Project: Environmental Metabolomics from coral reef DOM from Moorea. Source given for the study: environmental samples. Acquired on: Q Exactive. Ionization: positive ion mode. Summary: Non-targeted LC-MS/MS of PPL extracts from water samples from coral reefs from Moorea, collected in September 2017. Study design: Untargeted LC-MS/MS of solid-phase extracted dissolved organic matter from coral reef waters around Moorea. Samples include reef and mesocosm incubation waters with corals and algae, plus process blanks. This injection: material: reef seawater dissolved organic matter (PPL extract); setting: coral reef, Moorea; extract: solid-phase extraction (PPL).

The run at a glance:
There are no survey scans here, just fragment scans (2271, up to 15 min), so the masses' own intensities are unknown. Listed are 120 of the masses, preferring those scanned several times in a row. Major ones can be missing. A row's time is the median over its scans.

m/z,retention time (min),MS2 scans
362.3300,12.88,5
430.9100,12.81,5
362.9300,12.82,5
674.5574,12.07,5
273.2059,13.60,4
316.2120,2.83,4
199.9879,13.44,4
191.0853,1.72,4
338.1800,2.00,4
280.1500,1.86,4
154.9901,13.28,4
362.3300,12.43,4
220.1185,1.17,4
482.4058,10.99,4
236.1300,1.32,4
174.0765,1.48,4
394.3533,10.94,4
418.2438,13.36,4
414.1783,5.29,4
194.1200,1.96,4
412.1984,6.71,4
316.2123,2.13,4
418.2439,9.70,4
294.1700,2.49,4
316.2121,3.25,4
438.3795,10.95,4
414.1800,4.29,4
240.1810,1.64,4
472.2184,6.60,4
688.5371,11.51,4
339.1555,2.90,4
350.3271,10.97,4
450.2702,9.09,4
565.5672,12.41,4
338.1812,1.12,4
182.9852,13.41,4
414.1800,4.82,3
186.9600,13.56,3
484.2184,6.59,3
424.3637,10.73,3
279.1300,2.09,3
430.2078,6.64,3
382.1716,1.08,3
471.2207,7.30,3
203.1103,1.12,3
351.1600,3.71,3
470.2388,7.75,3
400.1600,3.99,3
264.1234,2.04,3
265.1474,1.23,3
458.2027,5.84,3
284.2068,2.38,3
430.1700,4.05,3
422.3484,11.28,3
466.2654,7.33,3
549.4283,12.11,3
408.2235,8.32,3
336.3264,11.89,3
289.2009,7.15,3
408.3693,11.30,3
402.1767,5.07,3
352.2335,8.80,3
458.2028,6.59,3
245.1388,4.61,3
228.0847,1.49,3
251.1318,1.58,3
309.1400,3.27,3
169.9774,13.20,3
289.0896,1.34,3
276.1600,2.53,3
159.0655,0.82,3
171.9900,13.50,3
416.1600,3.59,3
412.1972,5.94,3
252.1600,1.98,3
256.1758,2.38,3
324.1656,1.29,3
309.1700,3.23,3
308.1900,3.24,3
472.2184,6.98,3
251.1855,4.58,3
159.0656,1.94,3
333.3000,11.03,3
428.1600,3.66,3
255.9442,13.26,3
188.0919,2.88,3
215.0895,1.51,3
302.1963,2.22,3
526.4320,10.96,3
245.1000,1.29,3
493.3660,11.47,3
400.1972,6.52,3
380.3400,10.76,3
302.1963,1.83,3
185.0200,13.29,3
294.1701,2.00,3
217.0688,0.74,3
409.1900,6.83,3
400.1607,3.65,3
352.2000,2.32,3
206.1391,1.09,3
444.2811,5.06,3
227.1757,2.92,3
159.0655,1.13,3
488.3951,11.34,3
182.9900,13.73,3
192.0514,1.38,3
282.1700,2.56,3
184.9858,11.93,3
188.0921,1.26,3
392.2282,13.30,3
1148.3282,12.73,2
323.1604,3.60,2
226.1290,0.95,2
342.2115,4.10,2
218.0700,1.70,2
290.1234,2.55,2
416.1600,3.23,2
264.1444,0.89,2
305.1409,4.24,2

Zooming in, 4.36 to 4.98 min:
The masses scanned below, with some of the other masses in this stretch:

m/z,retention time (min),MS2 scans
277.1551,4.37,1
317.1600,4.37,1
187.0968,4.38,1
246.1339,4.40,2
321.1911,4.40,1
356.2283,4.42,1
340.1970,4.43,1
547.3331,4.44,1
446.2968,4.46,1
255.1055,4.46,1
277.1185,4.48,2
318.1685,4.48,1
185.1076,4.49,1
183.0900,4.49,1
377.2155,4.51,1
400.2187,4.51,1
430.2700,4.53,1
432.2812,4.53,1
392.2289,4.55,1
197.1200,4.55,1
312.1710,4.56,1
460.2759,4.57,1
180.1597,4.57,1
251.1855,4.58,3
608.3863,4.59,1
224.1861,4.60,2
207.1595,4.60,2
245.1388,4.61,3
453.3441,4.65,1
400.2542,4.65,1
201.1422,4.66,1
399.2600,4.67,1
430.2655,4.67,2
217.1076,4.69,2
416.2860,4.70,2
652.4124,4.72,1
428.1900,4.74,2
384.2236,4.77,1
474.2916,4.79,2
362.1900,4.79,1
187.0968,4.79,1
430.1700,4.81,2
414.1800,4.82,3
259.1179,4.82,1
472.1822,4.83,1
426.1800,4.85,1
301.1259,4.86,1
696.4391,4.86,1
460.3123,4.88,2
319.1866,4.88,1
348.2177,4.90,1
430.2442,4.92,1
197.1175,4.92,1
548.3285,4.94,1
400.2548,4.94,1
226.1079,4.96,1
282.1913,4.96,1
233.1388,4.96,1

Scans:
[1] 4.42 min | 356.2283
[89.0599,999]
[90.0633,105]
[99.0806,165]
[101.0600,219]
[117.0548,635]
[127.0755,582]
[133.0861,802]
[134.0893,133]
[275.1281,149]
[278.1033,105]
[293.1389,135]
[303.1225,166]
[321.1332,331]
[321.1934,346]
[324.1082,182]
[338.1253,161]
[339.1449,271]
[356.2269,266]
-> Ion C15H34NO8+, likely [M+NH4]+ of C15H30O8; structure open. This scan alone may not settle the call. Confidence 0.84.
Assigned peaks: 89.0599 = C4H9O2+; 99.0806 = C6H11O+; 101.0600 = C5H9O2+; 117.0548 = C5H9O3+; 127.0755 = C7H11O2+; 133.0861 = C6H13O3+; 356.2269 = C15H34NO8+ precursor

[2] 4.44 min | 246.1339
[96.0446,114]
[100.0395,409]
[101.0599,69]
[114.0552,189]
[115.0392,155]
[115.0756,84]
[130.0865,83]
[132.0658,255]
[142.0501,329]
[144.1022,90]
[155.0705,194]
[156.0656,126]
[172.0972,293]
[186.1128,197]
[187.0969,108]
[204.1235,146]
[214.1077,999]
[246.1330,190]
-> Ion C11H20NO5+, likely [M+H]+ of C11H19NO5; structure open. Confidence 0.72.
Assigned peaks: 96.0446 = C5H6NO+ (C6H14O4 lost); 100.0395 = C4H6NO2+ (C7H14O3 lost); 101.0599 = C5H9O2+ (C6H11NO3 lost); 114.0552 = C5H8NO2+ (C6H12O3 lost); 115.0392 = C5H7O3+ (C6H13NO2 lost); 115.0756 = C6H11O2+ (C5H9NO3 lost); 130.0865 = C6H12NO2+ (C5H8O3 lost); 132.0658 = C5H10NO3+ (C6H10O2 lost); 142.0501 = C6H8NO3+ (C5H12O2 lost); 144.1022 = C7H14NO2+ (C4H6O3 lost); 155.0705 = C8H11O3+ (C3H9NO2 lost); 156.0656 = C7H10NO3+ (C4H10O2 lost); 172.0972 = C8H14NO3+ (C3H6O2 lost); 186.1128 = C9H16NO3+ (C2H4O2 lost); 187.0969 = C9H15O4+ (C2H5NO lost); 204.1235 = C9H18NO4+ (C2H2O lost); 214.1077 = C10H16NO4+ (CH4O lost); 246.1330 = C11H20NO5+ precursor

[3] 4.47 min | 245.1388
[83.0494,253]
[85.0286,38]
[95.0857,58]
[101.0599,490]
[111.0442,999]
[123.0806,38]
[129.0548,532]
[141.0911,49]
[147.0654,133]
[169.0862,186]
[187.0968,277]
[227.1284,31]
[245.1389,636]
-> Composition C12H21O5+; not identified further. Confidence 0.99.
Assigned peaks: 83.0494 = C5H7O+ (C7H14O4 lost); 95.0857 = C7H11+ (C5H10O5 lost); 101.0599 = C5H9O2+ (C7H12O3 lost); 111.0442 = C6H7O2+ (C6H14O3 lost); 129.0548 = C6H9O3+ (C6H12O2 lost); 141.0911 = C8H13O2+ (C4H8O3 lost); 147.0654 = C6H11O4+ (C6H10O lost); 169.0862 = C9H13O3+ (C3H8O2 lost); 187.0968 = C9H15O4+ (C3H6O lost); 245.1389 = C12H21O5+ precursor

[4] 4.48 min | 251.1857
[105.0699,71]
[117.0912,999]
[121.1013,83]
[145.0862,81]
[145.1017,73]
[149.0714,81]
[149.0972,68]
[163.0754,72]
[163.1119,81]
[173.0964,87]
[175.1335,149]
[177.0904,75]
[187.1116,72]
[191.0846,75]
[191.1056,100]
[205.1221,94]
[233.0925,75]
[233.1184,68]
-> Ion C12H27O5+, likely [M+H]+ of C12H26O5; structure open. Confidence 0.96.
Assigned peaks: 105.0699 = C8H9+; 117.0912 = C6H13O2+ (C6H14O3 lost); 121.1013 = C9H13+; 149.0972 = C10H13O+; 163.1119 = C11H15O+; 175.1335 = C9H19O3+ (C3H8O2 lost)

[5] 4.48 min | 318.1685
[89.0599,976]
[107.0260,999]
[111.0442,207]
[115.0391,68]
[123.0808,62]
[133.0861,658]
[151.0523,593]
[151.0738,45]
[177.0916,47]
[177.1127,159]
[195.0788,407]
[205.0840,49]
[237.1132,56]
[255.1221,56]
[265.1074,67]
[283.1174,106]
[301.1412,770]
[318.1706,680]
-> Tentatively OCCOCCOCCOCCOCCOCCCl (C12H25ClO6, [M+NH4]+). Confidence 0.55.
Chance of each structure for C12H25ClO6 [M+NH4]+: OCCOCCOCCOCCOCCOCCCl, p=55%; not listed, p=45%
Assigned peaks: 89.0599 = C4H9O2+; 107.0260 = C4H8ClO+; 111.0442 = C6H7O2+; 115.0391 = C5H7O3+; 123.0808 = C8H11O+; 133.0861 = C6H13O3+; 151.0523 = C6H12ClO2+; 301.1412 = C12H26ClO6+ (NH3 lost); 318.1706 = C12H29ClNO6+ precursor

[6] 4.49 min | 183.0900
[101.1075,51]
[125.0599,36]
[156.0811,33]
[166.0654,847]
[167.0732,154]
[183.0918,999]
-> Ion C12H11N2+, likely [M+H]+ of C12H10N2; structure open. Confidence 0.87.
Assigned peaks: 166.0654 = C12H8N+ (NH3 lost); 167.0732 = C12H9N+•; 183.0918 = C12H11N2+ precursor

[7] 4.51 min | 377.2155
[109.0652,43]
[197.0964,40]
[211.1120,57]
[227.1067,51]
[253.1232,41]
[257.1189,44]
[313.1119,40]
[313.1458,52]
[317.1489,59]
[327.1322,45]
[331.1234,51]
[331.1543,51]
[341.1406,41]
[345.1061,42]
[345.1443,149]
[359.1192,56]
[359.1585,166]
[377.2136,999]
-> Low-mass fragments fit 109.0652 C7H9O+.

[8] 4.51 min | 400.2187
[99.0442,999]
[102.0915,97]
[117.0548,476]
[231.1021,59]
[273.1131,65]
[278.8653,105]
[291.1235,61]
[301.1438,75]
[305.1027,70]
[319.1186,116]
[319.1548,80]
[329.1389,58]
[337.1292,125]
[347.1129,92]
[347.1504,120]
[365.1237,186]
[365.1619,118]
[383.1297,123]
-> Ion C16H34NO10+, likely [M+NH4]+ of C16H30O10; structure open. This scan alone may not settle the call. Confidence 0.90.
Chance of each structure for C16H30O10 [M+NH4]+: O=C(O)CCOCCOCCOCCOCCOCCOCCC(=O)O, p=11%; COC(=O)COCCOCCOCCOCCOCCOCC(=O)OC, p=3%; not listed, p=86%
Assigned peaks: 99.0442 = C5H7O2+; 117.0548 = C5H9O3+

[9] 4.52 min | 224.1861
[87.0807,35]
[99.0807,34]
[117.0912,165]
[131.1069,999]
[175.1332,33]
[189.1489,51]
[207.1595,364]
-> Ion C10H26NO4+, likely [M+NH4]+ of C10H22O4; structure open. Confidence 0.99. Likely class: Organooxygen compounds.
Chance of each structure for C10H22O4 [M+NH4]+: COCC(C)OCC(C)OCC(C)O, p=8%; 3-[3-(3-methoxypropoxy)propoxy]propan-1-ol, COCCCOCCCOCCCO, p=7%; 1-[1-(2-methoxypropoxy)propan-2-yloxy]propan-2-ol, COC(C)COCC(C)OCC(C)O, p=7%; 1-[2-(2-methoxypropoxy)propoxy]propan-2-ol, COC(C)COC(C)COCC(C)O, p=3%; not listed, p=75%
Assigned peaks: 117.0912 = C6H13O2+; 131.1069 = C7H15O2+; 189.1489 = C10H21O3+ (H2O + NH3 lost); 207.1595 = C10H23O4+ (NH3 lost)

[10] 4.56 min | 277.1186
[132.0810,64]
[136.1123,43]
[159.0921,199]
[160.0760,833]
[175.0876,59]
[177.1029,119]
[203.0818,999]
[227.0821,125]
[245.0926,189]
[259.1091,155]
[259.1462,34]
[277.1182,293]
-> Ion C14H17N2O4+, likely [M+H]+ of C14H16N2O4; structure open. Confidence 0.98. Likely class: Indoles and derivatives.
Chance of each structure for C14H16N2O4 [M+H]+: COC(=O)CC(=O)NCCc1c[nH]c2ccc(O)cc12 (in silico), p=15%; Bufobutanoic Acid, O=C(O)CCC(=O)NCCc1c[nH]c2ccc(O)cc12, p=4%; not listed, p=81%
Assigned peaks: 132.0810 = C9H10N+ (C5H7NO4 lost); 136.1123 = C9H14N+ (C5H3NO4 lost); 159.0921 = C10H11N2+ (C4H6O4 lost); 160.0760 = C10H10NO+ (C4H7NO3 lost); 175.0876 = C10H11N2O+ (C4H6O3 lost); 177.1029 = C10H13N2O+ (C4H4O3 lost); 203.0818 = C11H11N2O2+ (C3H6O2 lost); 227.0821 = C13H11N2O2+; 245.0926 = C13H13N2O3+ (CH4O lost); 277.1182 = C14H17N2O4+ precursor

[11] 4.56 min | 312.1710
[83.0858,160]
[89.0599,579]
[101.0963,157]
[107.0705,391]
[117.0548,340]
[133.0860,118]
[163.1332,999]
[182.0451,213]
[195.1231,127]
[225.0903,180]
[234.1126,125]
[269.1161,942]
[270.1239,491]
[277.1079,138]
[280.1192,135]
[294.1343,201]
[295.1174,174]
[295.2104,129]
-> Mass differences fit C3H6 to 270.1239. Low-mass fragments fit 107.0705 C4H11O3+, 101.0963 C6H13O+, 89.0599 C4H9O2+, 83.0858 C6H11+. Often a marker: 89.0599 (polyethylene glycol unit); isomers are possible.

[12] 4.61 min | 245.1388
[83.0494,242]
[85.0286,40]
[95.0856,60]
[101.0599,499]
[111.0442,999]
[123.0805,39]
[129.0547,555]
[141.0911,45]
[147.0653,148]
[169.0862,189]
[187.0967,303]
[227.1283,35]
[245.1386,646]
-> Composition C12H21O5+; not identified further. Confidence 0.99.
Assigned peaks: 83.0494 = C5H7O+ (C7H14O4 lost); 85.0286 = C4H5O2+ (C8H16O3 lost); 95.0856 = C7H11+ (C5H10O5 lost); 101.0599 = C5H9O2+ (C7H12O3 lost); 111.0442 = C6H7O2+ (C6H14O3 lost); 129.0547 = C6H9O3+ (C6H12O2 lost); 141.0911 = C8H13O2+ (C4H8O3 lost); 147.0653 = C6H11O4+ (C6H10O lost); 169.0862 = C9H13O3+ (C3H8O2 lost); 187.0967 = C9H15O4+ (C3H6O lost); 245.1386 = C12H21O5+ precursor

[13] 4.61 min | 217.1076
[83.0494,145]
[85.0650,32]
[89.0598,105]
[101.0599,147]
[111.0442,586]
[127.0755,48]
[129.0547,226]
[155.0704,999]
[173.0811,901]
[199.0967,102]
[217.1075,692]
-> Composition C10H17O5+; not identified further. Confidence 0.99.
Assigned peaks: 83.0494 = C5H7O+ (C5H10O4 lost); 89.0598 = C4H9O2+ (C6H8O3 lost); 101.0599 = C5H9O2+ (C5H8O3 lost); 111.0442 = C6H7O2+ (C4H10O3 lost); 127.0755 = C7H11O2+ (C3H6O3 lost); 129.0547 = C6H9O3+ (C4H8O2 lost); 155.0704 = C8H11O3+ (C2H6O2 lost); 173.0811 = C8H13O4+ (C2H4O lost); 199.0967 = C10H15O4+ (H2O lost); 217.1075 = C10H17O5+ precursor

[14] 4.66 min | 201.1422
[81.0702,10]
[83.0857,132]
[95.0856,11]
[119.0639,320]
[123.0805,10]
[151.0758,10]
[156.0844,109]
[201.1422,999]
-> Ion C10H21N2S+, likely [M+H]+ of C10H20N2S; structure open. Confidence 0.79.
Chance of each structure for C10H20N2S [M+H]+: 1-cyclohexyl-1,3,3-trimethylthiourea, CN(C)C(=S)N(C)C1CCCCC1, p=39%; not listed, p=61%
Assigned peaks: 83.0857 = C6H11+ (C4H10N2S lost); 119.0639 = C4H11N2S+ (C6H10 lost); 156.0844 = C8H14NS+ (C2H7N lost); 201.1422 = C10H21N2S+ precursor

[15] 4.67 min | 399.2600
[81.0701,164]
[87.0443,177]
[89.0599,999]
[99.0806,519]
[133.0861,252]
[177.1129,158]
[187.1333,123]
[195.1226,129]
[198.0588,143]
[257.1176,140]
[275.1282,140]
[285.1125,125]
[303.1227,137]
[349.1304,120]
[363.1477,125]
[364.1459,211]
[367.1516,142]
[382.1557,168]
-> Ion C18H39O9+, likely [M+H]+ of C18H38O9; structure open. Confidence 0.78.
Assigned peaks: 81.0701 = C6H9+; 87.0443 = C4H7O2+; 89.0599 = C4H9O2+; 99.0806 = C6H11O+; 133.0861 = C6H13O3+; 177.1129 = C8H17O4+; 187.1333 = C10H19O3+; 195.1226 = C8H19O5+

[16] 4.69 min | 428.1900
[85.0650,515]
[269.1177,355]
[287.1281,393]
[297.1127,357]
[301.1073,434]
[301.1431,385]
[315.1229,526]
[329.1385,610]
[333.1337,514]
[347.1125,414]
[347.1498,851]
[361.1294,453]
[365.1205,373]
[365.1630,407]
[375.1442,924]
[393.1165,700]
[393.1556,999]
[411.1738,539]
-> Ion C20H30NO9+, likely [M+NH4]+ of C20H26O9; structure open. Confidence 0.98.
Assigned peaks: 85.0650 = C5H9O+; 269.1177 = C17H17O3+; 287.1281 = C17H19O4+; 297.1127 = C18H17O4+; 301.1073 = C17H17O5+; 301.1431 = C18H21O4+; 315.1229 = C18H19O5+; 329.1385 = C19H21O5+; 333.1337 = C18H21O6+; 347.1125 = C18H19O7+; 347.1498 = C19H23O6+; 361.1294 = C19H21O7+; 375.1442 = C20H23O7+ (2 H2O + NH3 lost); 393.1556 = C20H25O8+ (H2O + NH3 lost)

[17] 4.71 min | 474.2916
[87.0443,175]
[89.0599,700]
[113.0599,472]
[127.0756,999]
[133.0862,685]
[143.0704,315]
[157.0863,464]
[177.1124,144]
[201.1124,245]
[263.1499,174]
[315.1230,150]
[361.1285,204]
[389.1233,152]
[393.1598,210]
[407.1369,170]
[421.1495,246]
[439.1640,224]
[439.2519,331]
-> Ion C20H44NO11+, likely [M+NH4]+ of C20H40O11; structure open. Confidence 0.90.
Assigned peaks: 87.0443 = C4H7O2+; 89.0599 = C4H9O2+; 113.0599 = C6H9O2+; 127.0756 = C7H11O2+; 133.0862 = C6H13O3+; 143.0704 = C7H11O3+; 157.0863 = C8H13O3+; 177.1124 = C8H17O4+; 201.1124 = C10H17O4+

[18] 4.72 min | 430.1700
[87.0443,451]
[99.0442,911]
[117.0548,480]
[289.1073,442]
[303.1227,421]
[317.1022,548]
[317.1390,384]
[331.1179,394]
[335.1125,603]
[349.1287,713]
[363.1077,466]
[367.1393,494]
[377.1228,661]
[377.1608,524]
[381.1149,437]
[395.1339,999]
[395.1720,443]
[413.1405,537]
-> Ion C19H28NO10+, likely [M+NH4]+ of C19H24O10; structure open. Confidence 0.95.
Assigned peaks: 87.0443 = C4H7O2+; 99.0442 = C5H7O2+; 117.0548 = C5H9O3+; 289.1073 = C16H17O5+; 303.1227 = C17H19O5+; 317.1022 = C17H17O6+; 317.1390 = C18H21O5+; 331.1179 = C18H19O6+; 335.1125 = C17H19O7+; 349.1287 = C18H21O7+; 363.1077 = C18H19O8+; 367.1393 = C18H23O8+ (CH5NO2 lost); 377.1228 = C19H21O8+ (2 H2O + NH3 lost); 395.1339 = C19H23O9+ (H2O + NH3 lost)

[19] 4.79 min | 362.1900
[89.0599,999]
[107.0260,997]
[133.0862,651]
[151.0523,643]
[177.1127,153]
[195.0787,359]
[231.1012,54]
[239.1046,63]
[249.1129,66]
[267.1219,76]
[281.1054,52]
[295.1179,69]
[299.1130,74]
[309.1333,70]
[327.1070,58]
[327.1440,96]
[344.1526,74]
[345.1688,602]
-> Low-mass fragments fit 133.0862 C6H13O3+, 89.0599 C4H9O2+. Often a marker: 133.0862 (polyethylene glycol unit), 89.0599 (polyethylene glycol unit); isomers are possible.

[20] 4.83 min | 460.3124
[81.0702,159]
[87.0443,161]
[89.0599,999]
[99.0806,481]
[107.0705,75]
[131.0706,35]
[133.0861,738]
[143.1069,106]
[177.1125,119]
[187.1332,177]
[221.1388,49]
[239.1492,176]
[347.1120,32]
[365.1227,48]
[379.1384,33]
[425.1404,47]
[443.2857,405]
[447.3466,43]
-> Ion C20H46NO10+, likely [M+NH4]+ of C20H42O10; structure open. Confidence 0.98.
Assigned peaks: 81.0702 = C6H9+; 87.0443 = C4H7O2+; 89.0599 = C4H9O2+; 99.0806 = C6H11O+; 107.0705 = C4H11O3+; 133.0861 = C6H13O3+; 143.1069 = C8H15O2+; 177.1125 = C8H17O4+; 187.1332 = C10H19O3+; 221.1388 = C10H21O5+; 239.1492 = C10H23O6+; 443.2857 = C20H43O10+ (NH3 lost)

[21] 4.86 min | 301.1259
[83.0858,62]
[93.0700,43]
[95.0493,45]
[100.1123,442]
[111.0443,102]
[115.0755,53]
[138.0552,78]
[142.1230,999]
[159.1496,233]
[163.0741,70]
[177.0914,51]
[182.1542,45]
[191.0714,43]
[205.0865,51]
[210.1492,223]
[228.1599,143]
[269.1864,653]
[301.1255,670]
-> Low-mass fragments fit 142.1230 C8H16NO+, 138.0552 C7H8NO2+, 115.0755 C6H11O2+, 111.0443 C6H7O2+, 100.1123 C6H14N+, 83.0858 C6H11+.

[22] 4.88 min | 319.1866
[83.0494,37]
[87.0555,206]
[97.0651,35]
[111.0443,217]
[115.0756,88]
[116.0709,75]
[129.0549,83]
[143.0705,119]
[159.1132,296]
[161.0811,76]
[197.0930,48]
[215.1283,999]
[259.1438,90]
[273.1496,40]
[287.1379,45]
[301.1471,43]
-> Formula candidates: C14H27N2O6+, score 0.53. The first would be C14H26N2O6 as [M+H]+. Assuming C14H27N2O6+: assigned product ions: 215.1283 C11H19O4+, 161.0811 C7H13O4+, 159.1132 C7H15N2O2+, 143.0705 C7H11O3+, 129.0549 C6H9O3+, 116.0709 C5H10NO2+, 115.0756 C6H11O2+, 111.0443 C6H7O2+, 87.0555 C3H7N2O+.

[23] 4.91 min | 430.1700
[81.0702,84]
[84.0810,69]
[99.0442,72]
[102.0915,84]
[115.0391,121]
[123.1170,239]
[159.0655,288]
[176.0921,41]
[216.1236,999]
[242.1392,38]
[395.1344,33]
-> Composition C19H28NO10+; not identified further. Confidence 0.99.
Assigned peaks: 81.0702 = C6H9+; 99.0442 = C5H7O2+; 115.0391 = C5H7O3+; 123.1170 = C9H15+; 159.0655 = C7H11O4+; 176.0921 = C7H14NO4+; 216.1236 = C10H18NO4+

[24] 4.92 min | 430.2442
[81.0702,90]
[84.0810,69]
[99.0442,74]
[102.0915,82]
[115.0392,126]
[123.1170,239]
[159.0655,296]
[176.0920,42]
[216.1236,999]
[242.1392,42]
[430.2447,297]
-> [M+H]+ of C21H35NO8, probably COC(=O)CCC(=O)OCCN1C(C)(C)CC(OC(=O)CCC(=O)OC)CC1(C)C. Confidence 0.78. Likely class: Carboxylic acids and derivatives.
Chance of each structure for C21H35NO8 [M+H]+: COC(=O)CCC(=O)OCCN1C(C)(C)CC(OC(=O)CCC(=O)OC)CC1(C)C, p=78%; not listed, p=22%
Assigned peaks: 81.0702 = C6H9+; 84.0810 = C5H10N+ tetrahydropyridinium (piperidine type); 99.0442 = C5H7O2+; 102.0915 = C5H12NO+; 115.0392 = C5H7O3+; 123.1170 = C9H15+; 159.0655 = C7H11O4+; 176.0920 = C7H14NO4+; 216.1236 = C10H18NO4+; 242.1392 = C12H20NO4+ (C9H16O4 lost); 430.2447 = C21H36NO8+ precursor

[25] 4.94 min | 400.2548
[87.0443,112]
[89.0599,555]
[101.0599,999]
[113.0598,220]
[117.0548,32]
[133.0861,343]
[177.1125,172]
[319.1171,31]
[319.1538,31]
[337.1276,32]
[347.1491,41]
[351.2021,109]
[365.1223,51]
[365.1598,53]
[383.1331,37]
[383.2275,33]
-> Ion C17H38NO9+, likely [M+NH4]+ of C17H34O9; structure open. Confidence 0.97.
Assigned peaks: 87.0443 = C4H7O2+; 89.0599 = C4H9O2+; 101.0599 = C5H9O2+; 113.0598 = C6H9O2+; 133.0861 = C6H13O3+; 177.1125 = C8H17O4+; 351.2021 = C16H31O8+

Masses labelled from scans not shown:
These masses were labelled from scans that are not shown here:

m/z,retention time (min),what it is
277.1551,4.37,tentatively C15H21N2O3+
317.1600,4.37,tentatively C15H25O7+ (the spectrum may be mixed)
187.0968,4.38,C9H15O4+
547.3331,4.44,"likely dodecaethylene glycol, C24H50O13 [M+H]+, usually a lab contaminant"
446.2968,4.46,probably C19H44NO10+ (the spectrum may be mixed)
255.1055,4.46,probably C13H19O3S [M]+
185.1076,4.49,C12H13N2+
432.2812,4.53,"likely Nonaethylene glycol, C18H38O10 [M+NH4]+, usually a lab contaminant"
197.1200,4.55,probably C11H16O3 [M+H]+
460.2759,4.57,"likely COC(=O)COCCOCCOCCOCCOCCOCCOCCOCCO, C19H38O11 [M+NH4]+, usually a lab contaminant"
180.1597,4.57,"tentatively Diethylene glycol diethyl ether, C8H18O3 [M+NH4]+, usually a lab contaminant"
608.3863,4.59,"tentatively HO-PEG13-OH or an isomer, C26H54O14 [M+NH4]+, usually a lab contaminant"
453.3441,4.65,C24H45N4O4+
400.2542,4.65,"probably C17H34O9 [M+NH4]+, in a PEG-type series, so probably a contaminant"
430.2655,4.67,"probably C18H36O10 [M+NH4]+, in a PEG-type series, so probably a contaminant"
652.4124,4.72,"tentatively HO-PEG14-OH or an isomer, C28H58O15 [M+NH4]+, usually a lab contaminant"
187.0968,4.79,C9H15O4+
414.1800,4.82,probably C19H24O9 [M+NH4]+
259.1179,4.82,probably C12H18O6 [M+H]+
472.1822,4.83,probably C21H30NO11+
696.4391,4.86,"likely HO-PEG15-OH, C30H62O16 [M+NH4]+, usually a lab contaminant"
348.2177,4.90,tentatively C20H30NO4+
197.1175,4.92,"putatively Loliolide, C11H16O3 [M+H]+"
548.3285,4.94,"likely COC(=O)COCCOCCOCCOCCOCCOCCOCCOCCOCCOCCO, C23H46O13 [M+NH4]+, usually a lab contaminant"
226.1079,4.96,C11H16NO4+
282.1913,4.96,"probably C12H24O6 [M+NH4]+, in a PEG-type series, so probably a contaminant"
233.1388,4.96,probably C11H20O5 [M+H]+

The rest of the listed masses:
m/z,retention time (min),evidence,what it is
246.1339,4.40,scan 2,probably C11H19NO5 [M+H]+
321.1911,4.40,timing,"probably [M+H-H2O]+ of the molecule that gives 356.2283 (C15H30O8), in a PEG-type series, so probably a contaminant"
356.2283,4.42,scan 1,"probably C15H30O8 [M+NH4]+, in a PEG-type series, so probably a contaminant"
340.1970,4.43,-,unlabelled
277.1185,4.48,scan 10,probably C14H16N2O4 [M+H]+
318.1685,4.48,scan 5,"tentatively OCCOCCOCCOCCOCCOCCCl, C12H25ClO6 [M+NH4]+, usually a lab contaminant"
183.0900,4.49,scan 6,probably C12H10N2 [M+H]+
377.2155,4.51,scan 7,unlabelled
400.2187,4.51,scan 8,probably C16H30O10 [M+NH4]+
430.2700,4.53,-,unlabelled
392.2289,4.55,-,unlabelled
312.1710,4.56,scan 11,unlabelled
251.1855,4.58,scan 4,probably C12H26O5 [M+H]+
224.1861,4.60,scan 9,probably C10H22O4 [M+NH4]+
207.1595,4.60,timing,probably [M+H]+ of the molecule that gives 224.1861 (C10H22O4)
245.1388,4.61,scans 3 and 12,C12H21O5+
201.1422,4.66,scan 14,probably C10H20N2S [M+H]+
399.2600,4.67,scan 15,probably C18H38O9 [M+H]+
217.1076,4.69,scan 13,C10H17O5+
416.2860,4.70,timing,probably [M+NH4]+ of the molecule that gives 399.2600 (C18H38O9)
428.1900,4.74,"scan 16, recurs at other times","probably C20H26O9 [M+NH4]+ (perhaps background, or a peak's tail)"
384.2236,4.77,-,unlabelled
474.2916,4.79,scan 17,"probably C20H40O11 [M+NH4]+, in a PEG-type series, so probably a contaminant"
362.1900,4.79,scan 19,unlabelled
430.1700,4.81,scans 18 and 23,probably C19H24O10 [M+NH4]+
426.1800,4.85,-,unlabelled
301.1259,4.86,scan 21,unlabelled
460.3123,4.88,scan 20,"probably C20H42O10 [M+NH4]+, in a PEG-type series, so probably a contaminant"
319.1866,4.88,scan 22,unlabelled
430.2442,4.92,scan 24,"likely COC(=O)CCC(=O)OCCN1C(C)(C)CC(OC(=O)CCC(=O)OC)CC1(C)C, C21H35NO8 [M+H]+, usually a lab contaminant"
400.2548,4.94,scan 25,"probably C17H34O9 [M+NH4]+, in a PEG-type series, so probably a contaminant"

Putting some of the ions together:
- At 4.42 min, 2 masses probably come from one molecule, C15H30O8, in a PEG-type series, so probably a contaminant: 356.2283 [M+NH4]+ and 321.1911 [M+H-H2O]+.
- At 4.60 min, 2 masses probably come from one molecule, C10H22O4: 224.1861 [M+NH4]+ and 207.1595 [M+H]+.
- At 4.67 min, 2 masses probably come from one molecule, C18H38O9: 399.2600 [M+H]+ and 416.2860 [M+NH4]+.